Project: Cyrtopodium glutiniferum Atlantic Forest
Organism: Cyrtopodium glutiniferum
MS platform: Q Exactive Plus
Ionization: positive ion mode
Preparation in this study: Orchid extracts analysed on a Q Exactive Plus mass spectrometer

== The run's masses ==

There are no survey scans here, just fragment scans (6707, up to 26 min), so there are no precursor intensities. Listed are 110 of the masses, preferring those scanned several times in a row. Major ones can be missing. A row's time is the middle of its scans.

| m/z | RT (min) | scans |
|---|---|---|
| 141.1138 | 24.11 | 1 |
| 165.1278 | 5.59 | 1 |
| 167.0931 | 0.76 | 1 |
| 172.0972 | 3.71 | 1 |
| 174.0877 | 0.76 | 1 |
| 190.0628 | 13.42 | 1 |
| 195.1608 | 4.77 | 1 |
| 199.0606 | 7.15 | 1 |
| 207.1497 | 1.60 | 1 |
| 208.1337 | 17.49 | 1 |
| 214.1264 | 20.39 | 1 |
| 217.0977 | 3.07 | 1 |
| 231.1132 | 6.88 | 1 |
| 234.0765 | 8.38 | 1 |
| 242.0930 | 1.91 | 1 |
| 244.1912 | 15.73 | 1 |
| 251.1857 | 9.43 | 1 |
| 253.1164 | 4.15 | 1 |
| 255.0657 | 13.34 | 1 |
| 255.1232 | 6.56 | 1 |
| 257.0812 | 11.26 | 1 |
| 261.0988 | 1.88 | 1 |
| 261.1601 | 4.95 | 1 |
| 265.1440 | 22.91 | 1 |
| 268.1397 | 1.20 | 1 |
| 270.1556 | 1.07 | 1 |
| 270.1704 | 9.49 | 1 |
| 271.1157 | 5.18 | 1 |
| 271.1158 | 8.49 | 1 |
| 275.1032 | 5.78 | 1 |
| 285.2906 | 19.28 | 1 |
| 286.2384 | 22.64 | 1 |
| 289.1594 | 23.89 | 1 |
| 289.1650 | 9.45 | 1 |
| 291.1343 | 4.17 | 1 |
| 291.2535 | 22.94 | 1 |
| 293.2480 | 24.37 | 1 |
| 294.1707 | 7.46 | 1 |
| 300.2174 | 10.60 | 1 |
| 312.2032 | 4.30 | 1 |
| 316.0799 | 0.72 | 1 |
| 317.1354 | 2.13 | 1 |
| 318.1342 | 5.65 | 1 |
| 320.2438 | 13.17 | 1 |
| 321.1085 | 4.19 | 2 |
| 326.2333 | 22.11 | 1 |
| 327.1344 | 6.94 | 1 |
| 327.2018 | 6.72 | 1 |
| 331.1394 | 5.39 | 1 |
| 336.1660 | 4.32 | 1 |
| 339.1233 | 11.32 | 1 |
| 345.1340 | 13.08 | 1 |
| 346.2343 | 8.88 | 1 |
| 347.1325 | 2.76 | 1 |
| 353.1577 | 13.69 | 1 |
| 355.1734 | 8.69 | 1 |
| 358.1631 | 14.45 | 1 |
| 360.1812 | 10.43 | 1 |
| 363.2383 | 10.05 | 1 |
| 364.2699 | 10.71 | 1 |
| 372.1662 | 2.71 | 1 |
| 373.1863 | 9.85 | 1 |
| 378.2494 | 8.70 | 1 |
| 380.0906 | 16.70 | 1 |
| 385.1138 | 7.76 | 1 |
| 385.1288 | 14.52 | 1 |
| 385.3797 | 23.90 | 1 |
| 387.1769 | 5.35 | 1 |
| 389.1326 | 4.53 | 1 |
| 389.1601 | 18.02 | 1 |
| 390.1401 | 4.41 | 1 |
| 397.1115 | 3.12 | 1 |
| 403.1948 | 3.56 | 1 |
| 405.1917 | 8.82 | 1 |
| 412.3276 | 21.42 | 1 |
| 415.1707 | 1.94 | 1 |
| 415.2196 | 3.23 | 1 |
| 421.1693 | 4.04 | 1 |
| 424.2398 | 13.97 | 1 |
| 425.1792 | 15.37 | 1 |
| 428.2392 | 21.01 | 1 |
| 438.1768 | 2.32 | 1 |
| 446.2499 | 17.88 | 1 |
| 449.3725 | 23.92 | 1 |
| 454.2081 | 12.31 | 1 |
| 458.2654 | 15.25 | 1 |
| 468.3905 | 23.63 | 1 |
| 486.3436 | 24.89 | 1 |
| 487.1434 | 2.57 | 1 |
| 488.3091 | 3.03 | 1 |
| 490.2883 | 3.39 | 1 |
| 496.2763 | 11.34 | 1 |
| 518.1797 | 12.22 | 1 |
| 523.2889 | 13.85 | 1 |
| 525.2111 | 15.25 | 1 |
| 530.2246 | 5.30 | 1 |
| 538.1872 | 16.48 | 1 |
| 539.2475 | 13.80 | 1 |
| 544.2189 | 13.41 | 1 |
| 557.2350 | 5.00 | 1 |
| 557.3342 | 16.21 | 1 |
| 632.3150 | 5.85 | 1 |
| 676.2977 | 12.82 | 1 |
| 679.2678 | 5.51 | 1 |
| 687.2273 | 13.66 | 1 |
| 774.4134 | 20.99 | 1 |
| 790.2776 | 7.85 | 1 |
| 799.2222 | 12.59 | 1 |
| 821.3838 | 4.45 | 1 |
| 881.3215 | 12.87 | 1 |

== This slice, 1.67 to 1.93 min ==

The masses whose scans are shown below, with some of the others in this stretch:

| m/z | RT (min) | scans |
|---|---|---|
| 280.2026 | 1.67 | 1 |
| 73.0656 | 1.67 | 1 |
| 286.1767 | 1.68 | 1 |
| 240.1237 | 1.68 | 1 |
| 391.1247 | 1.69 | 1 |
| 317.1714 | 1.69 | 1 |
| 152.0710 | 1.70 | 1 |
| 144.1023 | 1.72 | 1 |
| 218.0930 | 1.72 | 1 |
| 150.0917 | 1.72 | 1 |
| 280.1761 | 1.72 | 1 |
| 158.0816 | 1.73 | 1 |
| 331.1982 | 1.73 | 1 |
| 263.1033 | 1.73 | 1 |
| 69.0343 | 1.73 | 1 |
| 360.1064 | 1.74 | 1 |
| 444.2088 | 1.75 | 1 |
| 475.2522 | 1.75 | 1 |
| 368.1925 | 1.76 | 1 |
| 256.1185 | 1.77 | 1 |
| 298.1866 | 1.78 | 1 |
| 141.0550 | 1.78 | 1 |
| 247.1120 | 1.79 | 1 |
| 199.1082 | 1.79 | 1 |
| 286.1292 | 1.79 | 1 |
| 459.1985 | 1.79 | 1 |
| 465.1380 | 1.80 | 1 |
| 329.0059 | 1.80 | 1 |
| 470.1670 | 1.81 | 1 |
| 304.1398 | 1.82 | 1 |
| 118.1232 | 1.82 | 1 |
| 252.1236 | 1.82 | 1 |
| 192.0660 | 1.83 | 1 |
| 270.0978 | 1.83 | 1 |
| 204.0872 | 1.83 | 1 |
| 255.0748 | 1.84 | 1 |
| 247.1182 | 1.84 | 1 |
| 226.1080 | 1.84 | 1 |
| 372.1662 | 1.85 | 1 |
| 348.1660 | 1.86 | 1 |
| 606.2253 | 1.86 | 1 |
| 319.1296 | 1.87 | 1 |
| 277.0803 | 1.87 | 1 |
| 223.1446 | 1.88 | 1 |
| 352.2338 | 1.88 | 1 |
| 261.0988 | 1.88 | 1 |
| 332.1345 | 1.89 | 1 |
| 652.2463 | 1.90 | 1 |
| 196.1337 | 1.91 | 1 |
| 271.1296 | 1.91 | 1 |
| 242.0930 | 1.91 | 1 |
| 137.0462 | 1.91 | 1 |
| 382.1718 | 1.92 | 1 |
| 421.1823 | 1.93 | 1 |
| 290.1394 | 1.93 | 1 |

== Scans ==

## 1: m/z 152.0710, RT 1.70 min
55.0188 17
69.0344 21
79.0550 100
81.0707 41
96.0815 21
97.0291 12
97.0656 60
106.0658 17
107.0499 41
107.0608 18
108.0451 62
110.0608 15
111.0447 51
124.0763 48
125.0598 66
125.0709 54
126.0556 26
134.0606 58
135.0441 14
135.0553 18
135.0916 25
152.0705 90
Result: Ion formula C8H10NO2+; adduct and structure open. Estimated probability 0.99.
Peak formulas, by exact mass:
  m/z 152.0705 C8H10NO2+ precursor
  m/z 135.0441 C8H7O2+ (loss of NH3)
  m/z 134.0606 C8H8NO+ (loss of H2O)
  m/z 126.0556 C6H8NO2+ (loss of C2H2)
  m/z 125.0598 C7H9O2+ (loss of HCN)
  m/z 124.0763 C7H10NO+ (loss of CO)
  m/z 111.0447 C6H7O2+ (loss of C2H3N)
  m/z 110.0608 C6H8NO+ (loss of C2H2O)
  m/z 108.0451 C6H6NO+ (loss of C2H4O)
  m/z 107.0499 C7H7O+ (loss of CH3NO)
  m/z 106.0658 C7H8N+ (loss of CH2O2)
  m/z 97.0656 C6H9O+ (loss of C2HNO)
  m/z 97.0291 C5H5O2+ (loss of C3H5N)
  m/z 96.0815 C6H10N+ (loss of C2O2)
  m/z 81.0707 C6H9+ (loss of C2HNO2)
  m/z 79.0550 C6H7+ (loss of C2H3NO2)
  m/z 69.0344 C4H5O+ (loss of C4H5NO)
  m/z 55.0188 C3H3O+ (loss of C5H7NO)

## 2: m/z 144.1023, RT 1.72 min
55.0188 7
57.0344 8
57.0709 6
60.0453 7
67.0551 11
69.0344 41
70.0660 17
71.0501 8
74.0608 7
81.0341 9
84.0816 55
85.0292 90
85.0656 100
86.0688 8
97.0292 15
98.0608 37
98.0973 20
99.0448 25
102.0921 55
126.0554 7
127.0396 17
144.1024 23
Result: Ion formula C7H14NO2+; adduct and structure open. Estimated probability 1.00.
Peak formulas, by exact mass:
  m/z 144.1024 C7H14NO2+ precursor
  m/z 102.0921 C5H12NO+ (loss of C2H2O)
  m/z 99.0448 C5H7O2+ (loss of C2H7N)
  m/z 98.0973 C6H12N+ (loss of CH2O2)
  m/z 98.0608 C5H8NO+ (loss of C2H6O)
  m/z 85.0656 C5H9O+ (loss of C2H5NO)
  m/z 85.0292 C4H5O2+ (loss of C3H9N)
  m/z 84.0816 C5H10N+ (loss of C2H4O2)
  m/z 81.0341 C5H5O+
  m/z 74.0608 C3H8NO+ (loss of C4H6O)
  m/z 71.0501 C4H7O+ (loss of C3H7NO)
  m/z 70.0660 C4H8N+ (loss of C3H6O2)
  m/z 69.0344 C4H5O+ (loss of C3H9NO)
  m/z 67.0551 C5H7+ (loss of C2H7NO2)
  m/z 60.0453 C2H6NO+ (loss of C5H8O)
  m/z 57.0709 C4H9+ (loss of C3H5NO2)
  m/z 57.0344 C3H5O+ (loss of C4H9NO)
  m/z 55.0188 C3H3O+ (loss of C4H11NO)

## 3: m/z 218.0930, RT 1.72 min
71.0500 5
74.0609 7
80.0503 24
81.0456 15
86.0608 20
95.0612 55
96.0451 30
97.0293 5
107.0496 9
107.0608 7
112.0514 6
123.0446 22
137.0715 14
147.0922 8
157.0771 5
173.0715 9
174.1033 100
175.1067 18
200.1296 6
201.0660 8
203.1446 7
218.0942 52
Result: Ion C11H12N3O2+, likely [M+H]+ of C11H11N3O2; structure open. Estimated probability 0.83.
Peak formulas, by exact mass:
  m/z 218.0942 C11H12N3O2+ precursor
  m/z 201.0660 C11H9N2O2+ (loss of NH3)
  m/z 174.1033 C10H12N3+ (loss of CO2)
  m/z 173.0715 C10H9N2O+ (loss of CH3NO)
  m/z 157.0771 C10H9N2+ (loss of CH3NO2)
  m/z 147.0922 C9H11N2+ (loss of C2HNO2)
  m/z 137.0715 C7H9N2O+ (loss of C4H3NO)
  m/z 123.0446 C7H7O2+ (loss of C4H5N3)
  m/z 112.0514 C4H6N3O+
  m/z 107.0608 C6H7N2+
  m/z 107.0496 C7H7O+
  m/z 97.0293 C5H5O2+
  m/z 96.0451 C5H6NO+
  m/z 95.0612 C5H7N2+
  m/z 86.0608 C4H8NO+
  m/z 81.0456 C4H5N2+
  m/z 80.0503 C5H6N+
  m/z 74.0609 C3H8NO+
  m/z 71.0500 C4H7O+

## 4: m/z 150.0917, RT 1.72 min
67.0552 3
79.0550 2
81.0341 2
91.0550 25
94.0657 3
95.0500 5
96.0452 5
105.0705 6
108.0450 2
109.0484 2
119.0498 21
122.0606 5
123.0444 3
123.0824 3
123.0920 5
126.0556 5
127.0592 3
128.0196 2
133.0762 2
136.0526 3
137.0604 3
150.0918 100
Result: Ion formula C9H12NO+; adduct and structure open. Estimated probability 1.00.
Peak formulas, by exact mass:
  m/z 150.0918 C9H12NO+ precursor
  m/z 122.0606 C7H8NO+ (loss of C2H4)
  m/z 119.0498 C8H7O+ (loss of CH5N)
  m/z 108.0450 C6H6NO+ (loss of C3H6)
  m/z 105.0705 C8H9+ (loss of CH3NO)
  m/z 96.0452 C5H6NO+ (loss of C4H6)
  m/z 95.0500 C6H7O+ (loss of C3H5N)
  m/z 94.0657 C6H8N+ (loss of C3H4O)
  m/z 91.0550 C7H7+ (loss of C2H5NO)
  m/z 81.0341 C5H5O+ (loss of C4H7N)
  m/z 79.0550 C6H7+ (loss of C3H5NO)
  m/z 67.0552 C5H7+ (loss of C4H5NO)

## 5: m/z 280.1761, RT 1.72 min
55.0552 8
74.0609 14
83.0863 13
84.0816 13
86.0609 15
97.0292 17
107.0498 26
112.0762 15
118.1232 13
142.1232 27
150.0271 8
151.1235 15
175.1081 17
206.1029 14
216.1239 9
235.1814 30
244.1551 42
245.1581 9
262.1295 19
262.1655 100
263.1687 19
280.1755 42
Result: Ion C12H26NO6+, likely [M+H]+ of C12H25NO6; structure open. Estimated probability 0.91.
Peak formulas, by exact mass:
  m/z 280.1755 C12H26NO6+ precursor
  m/z 262.1655 C12H24NO5+ (loss of H2O)
  m/z 244.1551 C12H22NO4+ (loss of 2 H2O)
  m/z 216.1239 C10H18NO4+
  m/z 206.1029 C8H16NO5+ (loss of C4H10O)
  m/z 142.1232 C8H16NO+
  m/z 118.1232 C6H16NO+
  m/z 112.0762 C6H10NO+
  m/z 107.0498 C7H7O+
  m/z 97.0292 C5H5O2+
  m/z 86.0609 C4H8NO+
  m/z 84.0816 C5H10N+
  m/z 83.0863 C6H11+
  m/z 74.0609 C3H8NO+
  m/z 55.0552 C4H7+

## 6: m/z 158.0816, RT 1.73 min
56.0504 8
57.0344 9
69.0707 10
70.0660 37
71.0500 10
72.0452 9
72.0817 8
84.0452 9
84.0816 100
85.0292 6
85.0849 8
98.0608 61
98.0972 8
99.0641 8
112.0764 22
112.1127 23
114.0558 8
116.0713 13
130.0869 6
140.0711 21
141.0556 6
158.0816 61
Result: Ion formula C7H12NO3+; adduct and structure open. Estimated probability 0.99.
Peak formulas, by exact mass:
  m/z 158.0816 C7H12NO3+ precursor
  m/z 141.0556 C7H9O3+ (loss of NH3)
  m/z 140.0711 C7H10NO2+ (loss of H2O)
  m/z 130.0869 C6H12NO2+ (loss of CO)
  m/z 116.0713 C5H10NO2+ (loss of C2H2O)
  m/z 114.0558 C5H8NO2+ (loss of C2H4O)
  m/z 112.0764 C6H10NO+ (loss of CH2O2)
  m/z 98.0608 C5H8NO+ (loss of C2H4O2)
  m/z 85.0292 C4H5O2+ (loss of C3H7NO)
  m/z 84.0816 C5H10N+ (loss of C2H2O3)
  m/z 84.0452 C4H6NO+ (loss of C3H6O2)
  m/z 72.0817 C4H10N+ (loss of C3H2O3)
  m/z 72.0452 C3H6NO+ (loss of C4H6O2)
  m/z 71.0500 C4H7O+ (loss of C3H5NO2)
  m/z 70.0660 C4H8N+ (loss of C3H4O3)
  m/z 69.0707 C5H9+ (loss of C2H3NO3)
  m/z 57.0344 C3H5O+
  m/z 56.0504 C3H6N+

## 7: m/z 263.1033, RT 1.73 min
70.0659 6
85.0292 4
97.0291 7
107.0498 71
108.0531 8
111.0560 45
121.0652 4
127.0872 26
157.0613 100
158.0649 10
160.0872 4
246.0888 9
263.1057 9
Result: Ion formula probably C13H15N2O4+. Estimated probability 0.51.
Peak formulas, by exact mass:
  m/z 263.1057 C13H15N2O4+ precursor
  m/z 157.0613 C6H9N2O3+
  m/z 127.0872 C6H11N2O+
  m/z 121.0652 C8H9O+
  m/z 111.0560 C5H7N2O+
  m/z 107.0498 C7H7O+
  m/z 97.0291 C5H5O2+
  m/z 85.0292 C4H5O2+
  m/z 70.0659 C4H8N+

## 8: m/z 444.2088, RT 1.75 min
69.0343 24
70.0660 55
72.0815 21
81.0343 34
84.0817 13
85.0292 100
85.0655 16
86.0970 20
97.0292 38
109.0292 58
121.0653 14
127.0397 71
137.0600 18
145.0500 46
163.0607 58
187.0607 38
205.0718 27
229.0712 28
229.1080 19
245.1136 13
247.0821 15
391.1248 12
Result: Ion formula C17H34NO12+; adduct and structure open. Estimated probability 0.99.
Peak formulas, by exact mass:
  m/z 229.1080 C11H17O5+
  m/z 229.0712 C10H13O6+
  m/z 205.0718 C8H13O6+
  m/z 187.0607 C8H11O5+
  m/z 163.0607 C6H11O5+
  m/z 145.0500 C6H9O4+
  m/z 137.0600 C8H9O2+
  m/z 127.0397 C6H7O3+
  m/z 121.0653 C8H9O+
  m/z 109.0292 C6H5O2+
  m/z 97.0292 C5H5O2+
  m/z 85.0655 C5H9O+
  m/z 85.0292 C4H5O2+
  m/z 81.0343 C5H5O+
  m/z 69.0343 C4H5O+

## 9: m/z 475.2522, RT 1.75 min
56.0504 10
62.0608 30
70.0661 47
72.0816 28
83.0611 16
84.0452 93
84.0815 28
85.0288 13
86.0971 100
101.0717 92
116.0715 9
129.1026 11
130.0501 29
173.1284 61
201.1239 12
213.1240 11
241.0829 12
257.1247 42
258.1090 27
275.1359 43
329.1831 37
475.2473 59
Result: Tentative formulas, best first: C19H35N6O8+, score 0.11. Small ions: 129.1026 C6H13N2O+, 116.0715 C5H10NO2+, 101.0717 C4H9N2O+, 86.0971 C5H12N+, 85.0288 C4H5O2+, 84.0815 C5H10N+, 84.0452 C4H6NO+, 83.0611 C4H7N2+, 72.0816 C4H10N+, 62.0608 C2H8NO+. Possible markers: 86.0971 (leucine or isoleucine immonium), 84.0815 (lysine or pipecolate immonium), 84.0452 (glutamate or glutamine fragment).

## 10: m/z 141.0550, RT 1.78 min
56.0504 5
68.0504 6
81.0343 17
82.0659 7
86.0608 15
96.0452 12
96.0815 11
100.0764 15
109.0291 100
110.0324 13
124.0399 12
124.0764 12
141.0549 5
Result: Ion C7H9O3+, likely [M+H]+ of C7H8O3; structure open. Estimated probability 0.98.
Chance of each structure for C7H8O3 [M+H]+:
  2-Methoxyhydroquinone, COc1cc(O)ccc1O (16%)
  3-Methoxycatechol, COc1cccc(O)c1O (12%)
  2-methoxyresorcinol, COc1c(O)cccc1O (4%)
  4-methoxybenzene-1,3-diol, COc1ccc(O)cc1O (4%)
  something else (64%)
Peak formulas, by exact mass:
  m/z 141.0549 C7H9O3+ precursor
  m/z 109.0291 C6H5O2+ (loss of CH4O)
  m/z 81.0343 C5H5O+ (loss of C2H4O2)

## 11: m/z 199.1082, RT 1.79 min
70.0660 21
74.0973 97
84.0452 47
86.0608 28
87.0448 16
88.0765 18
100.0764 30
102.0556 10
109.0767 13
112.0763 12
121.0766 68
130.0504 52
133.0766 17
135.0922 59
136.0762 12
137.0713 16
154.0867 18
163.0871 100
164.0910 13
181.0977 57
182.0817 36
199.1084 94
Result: Ion C9H15N2O3+, likely [M+H]+ of C9H14N2O3; structure open. Estimated probability 0.97.
Chance of each structure for C9H14N2O3 [M+H]+:
  2-Methyl-3-(2',3',4'-trihydroxybutyl)pyrazine, Cc1nccnc1CC(O)C(O)CO (32%)
  4-(6-methylpyrazin-2-yl)butane-1,2,3-triol, Cc1cncc(CC(O)C(O)CO)n1 (11%)
  something else (57%)
Peak formulas, by exact mass:
  m/z 199.1084 C9H15N2O3+ precursor
  m/z 182.0817 C9H12NO3+ (loss of NH3)
  m/z 181.0977 C9H13N2O2+ (loss of H2O)
  m/z 163.0871 C9H11N2O+ (loss of 2 H2O)
  m/z 154.0867 C8H12NO2+ (loss of CH3NO)
  m/z 137.0713 C7H9N2O+ (loss of C2H6O2)
  m/z 136.0762 C8H10NO+ (loss of CH5NO2)
  m/z 135.0922 C8H11N2+ (loss of CH2O2 + H2O)
  m/z 133.0766 C8H9N2+
  m/z 130.0504 C5H8NO3+ (loss of C4H7N)
  m/z 121.0766 C7H9N2+ (loss of C2H6O3)
  m/z 112.0763 C6H10NO+ (loss of C3H5NO2)
  m/z 109.0767 C6H9N2+ (loss of C3H6O3)
  m/z 102.0556 C4H8NO2+ (loss of C5H7NO)
  m/z 100.0764 C5H10NO+ (loss of C4H5NO2)
  m/z 88.0765 C4H10NO+
  m/z 87.0448 C4H7O2+
  m/z 86.0608 C4H8NO+
  m/z 84.0452 C4H6NO+
  m/z 74.0973 C4H12N+
  m/z 70.0660 C4H8N+

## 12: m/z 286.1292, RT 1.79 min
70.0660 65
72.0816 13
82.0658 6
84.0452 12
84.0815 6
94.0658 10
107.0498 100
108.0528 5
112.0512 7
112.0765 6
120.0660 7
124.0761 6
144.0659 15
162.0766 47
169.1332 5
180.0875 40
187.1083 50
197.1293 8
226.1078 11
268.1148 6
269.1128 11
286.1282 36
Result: Ion C13H20NO6+, likely [M+H]+ of C13H19NO6; structure open. Estimated probability 0.97.
Peak formulas, by exact mass:
  m/z 286.1282 C13H20NO6+ precursor
  m/z 226.1078 C11H16NO4+ (loss of C2H4O2)
  m/z 180.0875 C6H14NO5+
  m/z 162.0766 C6H12NO4+
  m/z 144.0659 C6H10NO3+
  m/z 124.0761 C7H10NO+
  m/z 120.0660 C4H10NO3+
  m/z 112.0765 C6H10NO+
  m/z 107.0498 C7H7O+
  m/z 94.0658 C6H8N+
  m/z 84.0815 C5H10N+
  m/z 84.0452 C4H6NO+
  m/z 82.0658 C5H8N+
  m/z 72.0816 C4H10N+
  m/z 70.0660 C4H8N+

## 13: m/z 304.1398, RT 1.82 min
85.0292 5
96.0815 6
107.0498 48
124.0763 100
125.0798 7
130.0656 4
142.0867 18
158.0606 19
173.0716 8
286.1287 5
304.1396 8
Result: Ion C13H22NO7+, likely [M+H]+ of C13H21NO7; structure open. Estimated probability 0.97.
Peak formulas, by exact mass:
  m/z 304.1396 C13H22NO7+ precursor
  m/z 158.0606 C10H8NO+
  m/z 142.0867 C7H12NO2+
  m/z 130.0656 C9H8N+
  m/z 124.0763 C7H10NO+
  m/z 107.0498 C7H7O+
  m/z 96.0815 C6H10N+
  m/z 85.0292 C4H5O2+

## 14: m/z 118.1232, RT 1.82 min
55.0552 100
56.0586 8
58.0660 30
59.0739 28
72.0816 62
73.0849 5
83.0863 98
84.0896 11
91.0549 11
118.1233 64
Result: Ion C6H16NO+, likely [M+H]+ of C6H15NO; structure open. Estimated probability 0.97.
Chance of each structure for C6H15NO [M+H]+:
  6-Amino-1-hexanol, NCCCCCCO (10%)
  something else (90%)
Peak formulas, by exact mass:
  m/z 118.1233 C6H16NO+ precursor
  m/z 83.0863 C6H11+ (loss of H2O + NH3)
  m/z 72.0816 C4H10N+ (loss of C2H6O)
  m/z 58.0660 C3H8N+ (loss of C3H8O)
  m/z 55.0552 C4H7+

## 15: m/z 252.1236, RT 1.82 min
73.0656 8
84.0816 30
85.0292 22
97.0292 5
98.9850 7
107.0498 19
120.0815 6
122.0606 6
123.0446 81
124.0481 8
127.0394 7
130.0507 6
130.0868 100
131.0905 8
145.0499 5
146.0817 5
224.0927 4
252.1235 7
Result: Ion C13H18NO4+, likely [M+H]+ of C13H17NO4; structure open. Estimated probability 0.97.
Peak formulas, by exact mass:
  m/z 252.1235 C13H18NO4+ precursor
  m/z 224.0927 C11H14NO4+ (loss of C2H4)
  m/z 146.0817 C6H12NO3+
  m/z 145.0499 C6H9O4+
  m/z 130.0868 C6H12NO2+
  m/z 130.0507 C5H8NO3+
  m/z 127.0394 C6H7O3+
  m/z 123.0446 C7H7O2+
  m/z 122.0606 C7H8NO+
  m/z 120.0815 C8H10N+
  m/z 107.0498 C7H7O+
  m/z 97.0292 C5H5O2+
  m/z 85.0292 C4H5O2+
  m/z 84.0816 C5H10N+
  m/z 73.0656 C4H9O+

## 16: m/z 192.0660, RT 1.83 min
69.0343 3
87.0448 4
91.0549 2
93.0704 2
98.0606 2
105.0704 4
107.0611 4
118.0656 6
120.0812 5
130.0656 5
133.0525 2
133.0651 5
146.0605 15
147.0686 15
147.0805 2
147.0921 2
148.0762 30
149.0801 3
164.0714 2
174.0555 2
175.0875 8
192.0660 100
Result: Ion formula C10H10NO3+; adduct and structure open. Estimated probability 1.00.
Peak formulas, by exact mass:
  m/z 192.0660 C10H10NO3+ precursor
  m/z 174.0555 C10H8NO2+ (loss of H2O)
  m/z 164.0714 C9H10NO2+ (loss of CO)
  m/z 148.0762 C9H10NO+ (loss of CO2)
  m/z 147.0686 C9H9NO+•
  m/z 146.0605 C9H8NO+ (loss of CH2O2)
  m/z 133.0651 C9H9O+ (loss of CHNO2)
  m/z 130.0656 C9H8N+ (loss of CH2O3)
  m/z 120.0812 C8H10N+ (loss of C2O3)
  m/z 118.0656 C8H8N+ (loss of C2H2O3)
  m/z 105.0704 C8H9+ (loss of C2HNO3)
  m/z 93.0704 C7H9+ (loss of C3HNO3)
  m/z 91.0549 C7H7+
  m/z 87.0448 C4H7O2+
  m/z 69.0343 C4H5O+

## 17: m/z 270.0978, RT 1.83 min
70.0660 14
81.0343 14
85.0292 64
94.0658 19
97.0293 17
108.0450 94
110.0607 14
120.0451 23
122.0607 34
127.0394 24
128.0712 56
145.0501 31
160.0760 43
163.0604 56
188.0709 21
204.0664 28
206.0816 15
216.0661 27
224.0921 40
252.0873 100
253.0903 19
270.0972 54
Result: Ion formula C12H16NO6+; adduct and structure open. Estimated probability 0.99.
Peak formulas, by exact mass:
  m/z 270.0972 C12H16NO6+ precursor
  m/z 252.0873 C12H14NO5+ (loss of H2O)
  m/z 224.0921 C11H14NO4+ (loss of CH2O2)
  m/z 216.0661 C12H10NO3+ (loss of 3 H2O)
  m/z 206.0816 C11H12NO3+ (loss of CH2O2 + H2O)
  m/z 204.0664 C11H10NO3+
  m/z 188.0709 C11H10NO2+
  m/z 163.0604 C6H11O5+
  m/z 160.0760 C10H10NO+
  m/z 145.0501 C6H9O4+
  m/z 128.0712 C6H10NO2+
  m/z 127.0394 C6H7O3+
  m/z 122.0607 C7H8NO+
  m/z 120.0451 C7H6NO+
  m/z 110.0607 C6H8NO+
  m/z 108.0450 C6H6NO+
  m/z 97.0293 C5H5O2+
  m/z 94.0658 C6H8N+
  m/z 85.0292 C4H5O2+
  m/z 81.0343 C5H5O+
  m/z 70.0660 C4H8N+

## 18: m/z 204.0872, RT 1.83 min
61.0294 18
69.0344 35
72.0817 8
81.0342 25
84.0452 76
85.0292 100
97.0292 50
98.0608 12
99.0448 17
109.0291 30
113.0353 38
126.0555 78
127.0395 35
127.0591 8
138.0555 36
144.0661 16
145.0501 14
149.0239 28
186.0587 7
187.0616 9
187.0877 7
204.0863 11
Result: Ion formula C8H14NO5+; adduct and structure open. Estimated probability 1.00.
Peak formulas, by exact mass:
  m/z 204.0863 C8H14NO5+ precursor
  m/z 187.0616 C8H11O5+ (loss of NH3)
  m/z 145.0501 C6H9O4+ (loss of C2H5NO)
  m/z 144.0661 C6H10NO3+ (loss of C2H4O2)
  m/z 138.0555 C7H8NO2+
  m/z 127.0395 C6H7O3+ (loss of C2H7NO2)
  m/z 126.0555 C6H8NO2+ (loss of C2H6O3)
  m/z 109.0291 C6H5O2+
  m/z 99.0448 C5H7O2+
  m/z 98.0608 C5H8NO+
  m/z 97.0292 C5H5O2+
  m/z 85.0292 C4H5O2+
  m/z 84.0452 C4H6NO+
  m/z 81.0342 C5H5O+
  m/z 72.0817 C4H10N+
  m/z 69.0344 C4H5O+
  m/z 61.0294 C2H5O2+

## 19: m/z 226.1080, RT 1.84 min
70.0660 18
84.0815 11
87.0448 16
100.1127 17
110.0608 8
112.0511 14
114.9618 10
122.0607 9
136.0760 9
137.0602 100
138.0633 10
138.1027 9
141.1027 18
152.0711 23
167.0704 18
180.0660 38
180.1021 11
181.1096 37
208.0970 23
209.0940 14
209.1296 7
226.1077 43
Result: Ion C11H16NO4+, likely [M+H]+ of C11H15NO4; structure open. Estimated probability 0.91.
Peak formulas, by exact mass:
  m/z 226.1077 C11H16NO4+ precursor
  m/z 180.1021 C10H14NO2+ (loss of CH2O2)
  m/z 180.0660 C9H10NO3+ (loss of C2H6O)
  m/z 167.0704 C9H11O3+ (loss of C2H5NO)
  m/z 152.0711 C8H10NO2+ (loss of C3H6O2)
  m/z 137.0602 C8H9O2+ (loss of C3H7NO2)
  m/z 136.0760 C8H10NO+ (loss of C3H6O3)
  m/z 122.0607 C7H8NO+
  m/z 110.0608 C6H8NO+
  m/z 87.0448 C4H7O2+
  m/z 84.0815 C5H10N+
  m/z 70.0660 C4H8N+

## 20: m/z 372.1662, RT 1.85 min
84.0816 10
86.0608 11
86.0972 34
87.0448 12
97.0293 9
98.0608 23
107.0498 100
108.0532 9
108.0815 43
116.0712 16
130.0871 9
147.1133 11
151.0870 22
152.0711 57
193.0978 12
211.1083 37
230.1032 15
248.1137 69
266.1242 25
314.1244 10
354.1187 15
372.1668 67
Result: Ion formula probably C17H26NO8+. Estimated probability 0.81.
Peak formulas, by exact mass:
  m/z 372.1668 C17H26NO8+ precursor
  m/z 314.1244 C14H20NO7+ (loss of C3H6O)
  m/z 266.1242 C10H20NO7+
  m/z 248.1137 C10H18NO6+
  m/z 230.1032 C10H16NO5+
  m/z 152.0711 C8H10NO2+
  m/z 130.0871 C6H12NO2+
  m/z 116.0712 C5H10NO2+
  m/z 108.0815 C7H10N+
  m/z 107.0498 C7H7O+
  m/z 98.0608 C5H8NO+
  m/z 97.0293 C5H5O2+
  m/z 87.0448 C4H7O2+
  m/z 86.0972 C5H12N+
  m/z 86.0608 C4H8NO+
  m/z 84.0816 C5H10N+

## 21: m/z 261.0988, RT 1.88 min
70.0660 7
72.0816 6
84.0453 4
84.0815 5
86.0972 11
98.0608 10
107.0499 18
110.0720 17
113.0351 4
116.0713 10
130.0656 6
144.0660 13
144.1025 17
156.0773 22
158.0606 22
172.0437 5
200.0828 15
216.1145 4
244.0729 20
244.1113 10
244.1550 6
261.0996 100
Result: Ion C12H13N4O3+, likely [M+H]+ of C12H12N4O3; structure open. Estimated probability 0.84.
Peak formulas, by exact mass:
  m/z 261.0996 C12H13N4O3+ precursor
  m/z 244.0729 C12H10N3O3+ (loss of NH3)
  m/z 200.0828 C11H10N3O+ (loss of CH3NO2)
  m/z 158.0606 C10H8NO+
  m/z 156.0773 C6H10N3O2+
  m/z 144.0660 C6H10NO3+
  m/z 130.0656 C9H8N+
  m/z 113.0351 C4H5N2O2+
  m/z 110.0720 C5H8N3+
  m/z 107.0499 C7H7O+
  m/z 98.0608 C5H8NO+
  m/z 84.0453 C4H6NO+
  m/z 70.0660 C4H8N+

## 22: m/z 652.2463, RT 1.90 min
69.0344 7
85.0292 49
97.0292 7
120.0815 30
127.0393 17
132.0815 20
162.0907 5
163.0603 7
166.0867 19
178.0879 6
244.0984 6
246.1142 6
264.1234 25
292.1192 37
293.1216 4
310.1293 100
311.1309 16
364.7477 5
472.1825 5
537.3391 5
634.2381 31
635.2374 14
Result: Ion C27H42NO17+, likely [M+H]+ of C27H41NO17; structure open. Estimated probability 0.99.
Peak formulas, by exact mass:
  m/z 634.2381 C27H40NO16+ (loss of H2O)
  m/z 310.1293 C15H20NO6+
  m/z 292.1192 C15H18NO5+
  m/z 246.1142 C14H16NO3+
  m/z 244.0984 C14H14NO3+
  m/z 178.0879 C10H12NO2+
  m/z 166.0867 C9H12NO2+
  m/z 163.0603 C6H11O5+
  m/z 132.0815 C9H10N+
  m/z 127.0393 C6H7O3+
  m/z 120.0815 C8H10N+
  m/z 97.0292 C5H5O2+
  m/z 85.0292 C4H5O2+
  m/z 69.0344 C4H5O+

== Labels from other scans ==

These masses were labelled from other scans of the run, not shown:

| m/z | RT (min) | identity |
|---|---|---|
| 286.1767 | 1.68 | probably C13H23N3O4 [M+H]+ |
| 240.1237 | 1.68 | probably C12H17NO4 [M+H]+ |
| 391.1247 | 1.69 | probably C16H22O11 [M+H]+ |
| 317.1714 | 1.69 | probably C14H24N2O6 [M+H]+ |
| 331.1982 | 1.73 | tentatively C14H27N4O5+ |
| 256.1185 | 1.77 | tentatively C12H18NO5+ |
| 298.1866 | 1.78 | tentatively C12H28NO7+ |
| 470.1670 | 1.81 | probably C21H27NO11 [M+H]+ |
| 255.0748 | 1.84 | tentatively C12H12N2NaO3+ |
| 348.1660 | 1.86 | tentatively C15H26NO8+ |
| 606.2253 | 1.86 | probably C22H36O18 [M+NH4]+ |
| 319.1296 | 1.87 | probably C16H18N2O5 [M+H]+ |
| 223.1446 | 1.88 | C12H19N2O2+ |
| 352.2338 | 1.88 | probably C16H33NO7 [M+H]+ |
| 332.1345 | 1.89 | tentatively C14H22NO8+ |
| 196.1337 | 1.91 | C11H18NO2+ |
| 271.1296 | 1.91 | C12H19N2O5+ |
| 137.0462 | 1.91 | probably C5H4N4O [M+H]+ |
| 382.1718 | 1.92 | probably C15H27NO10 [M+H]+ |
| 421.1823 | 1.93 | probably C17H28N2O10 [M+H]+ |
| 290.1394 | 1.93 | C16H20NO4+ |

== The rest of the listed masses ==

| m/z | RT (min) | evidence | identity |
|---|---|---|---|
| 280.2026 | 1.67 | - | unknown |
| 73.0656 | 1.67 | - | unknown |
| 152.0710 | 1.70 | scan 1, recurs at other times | C8H10NO2+ (perhaps background, or a peak's tail) |
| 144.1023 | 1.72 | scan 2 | C7H14NO2+ |
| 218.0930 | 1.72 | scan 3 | probably C11H11N3O2 [M+H]+ |
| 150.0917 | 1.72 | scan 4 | C9H12NO+ |
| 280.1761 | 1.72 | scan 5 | probably C12H25NO6 [M+H]+ |
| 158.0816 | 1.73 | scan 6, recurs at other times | C7H12NO3+ (perhaps background, or a peak's tail) |
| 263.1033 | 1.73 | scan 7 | tentatively C13H15N2O4+ |
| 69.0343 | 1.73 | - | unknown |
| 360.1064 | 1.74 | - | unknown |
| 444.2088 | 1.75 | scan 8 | C17H34NO12+ |
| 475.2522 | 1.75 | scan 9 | unknown |
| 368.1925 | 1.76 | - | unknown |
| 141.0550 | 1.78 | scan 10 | probably C7H8O3 [M+H]+ |
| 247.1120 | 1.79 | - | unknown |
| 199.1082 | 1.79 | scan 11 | probably C9H14N2O3 [M+H]+ |
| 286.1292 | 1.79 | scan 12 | probably C13H19NO6 [M+H]+ |
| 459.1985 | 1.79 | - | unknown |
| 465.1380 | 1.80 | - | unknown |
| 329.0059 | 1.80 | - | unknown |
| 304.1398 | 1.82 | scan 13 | probably C13H21NO7 [M+H]+ |
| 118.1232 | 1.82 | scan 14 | probably C6H15NO [M+H]+ |
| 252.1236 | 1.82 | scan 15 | probably C13H17NO4 [M+H]+ |
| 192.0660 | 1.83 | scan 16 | C10H10NO3+ |
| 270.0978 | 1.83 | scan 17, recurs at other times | C12H16NO6+ (perhaps background, or a peak's tail) |
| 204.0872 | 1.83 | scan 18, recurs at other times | C8H14NO5+ (perhaps background, or a peak's tail) |
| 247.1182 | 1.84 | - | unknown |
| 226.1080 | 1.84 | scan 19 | probably C11H15NO4 [M+H]+ |
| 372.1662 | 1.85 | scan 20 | tentatively C17H26NO8+ |
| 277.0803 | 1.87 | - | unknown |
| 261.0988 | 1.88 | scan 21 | probably C12H12N4O3 [M+H]+ |
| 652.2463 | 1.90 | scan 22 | probably C27H41NO17 [M+H]+ |
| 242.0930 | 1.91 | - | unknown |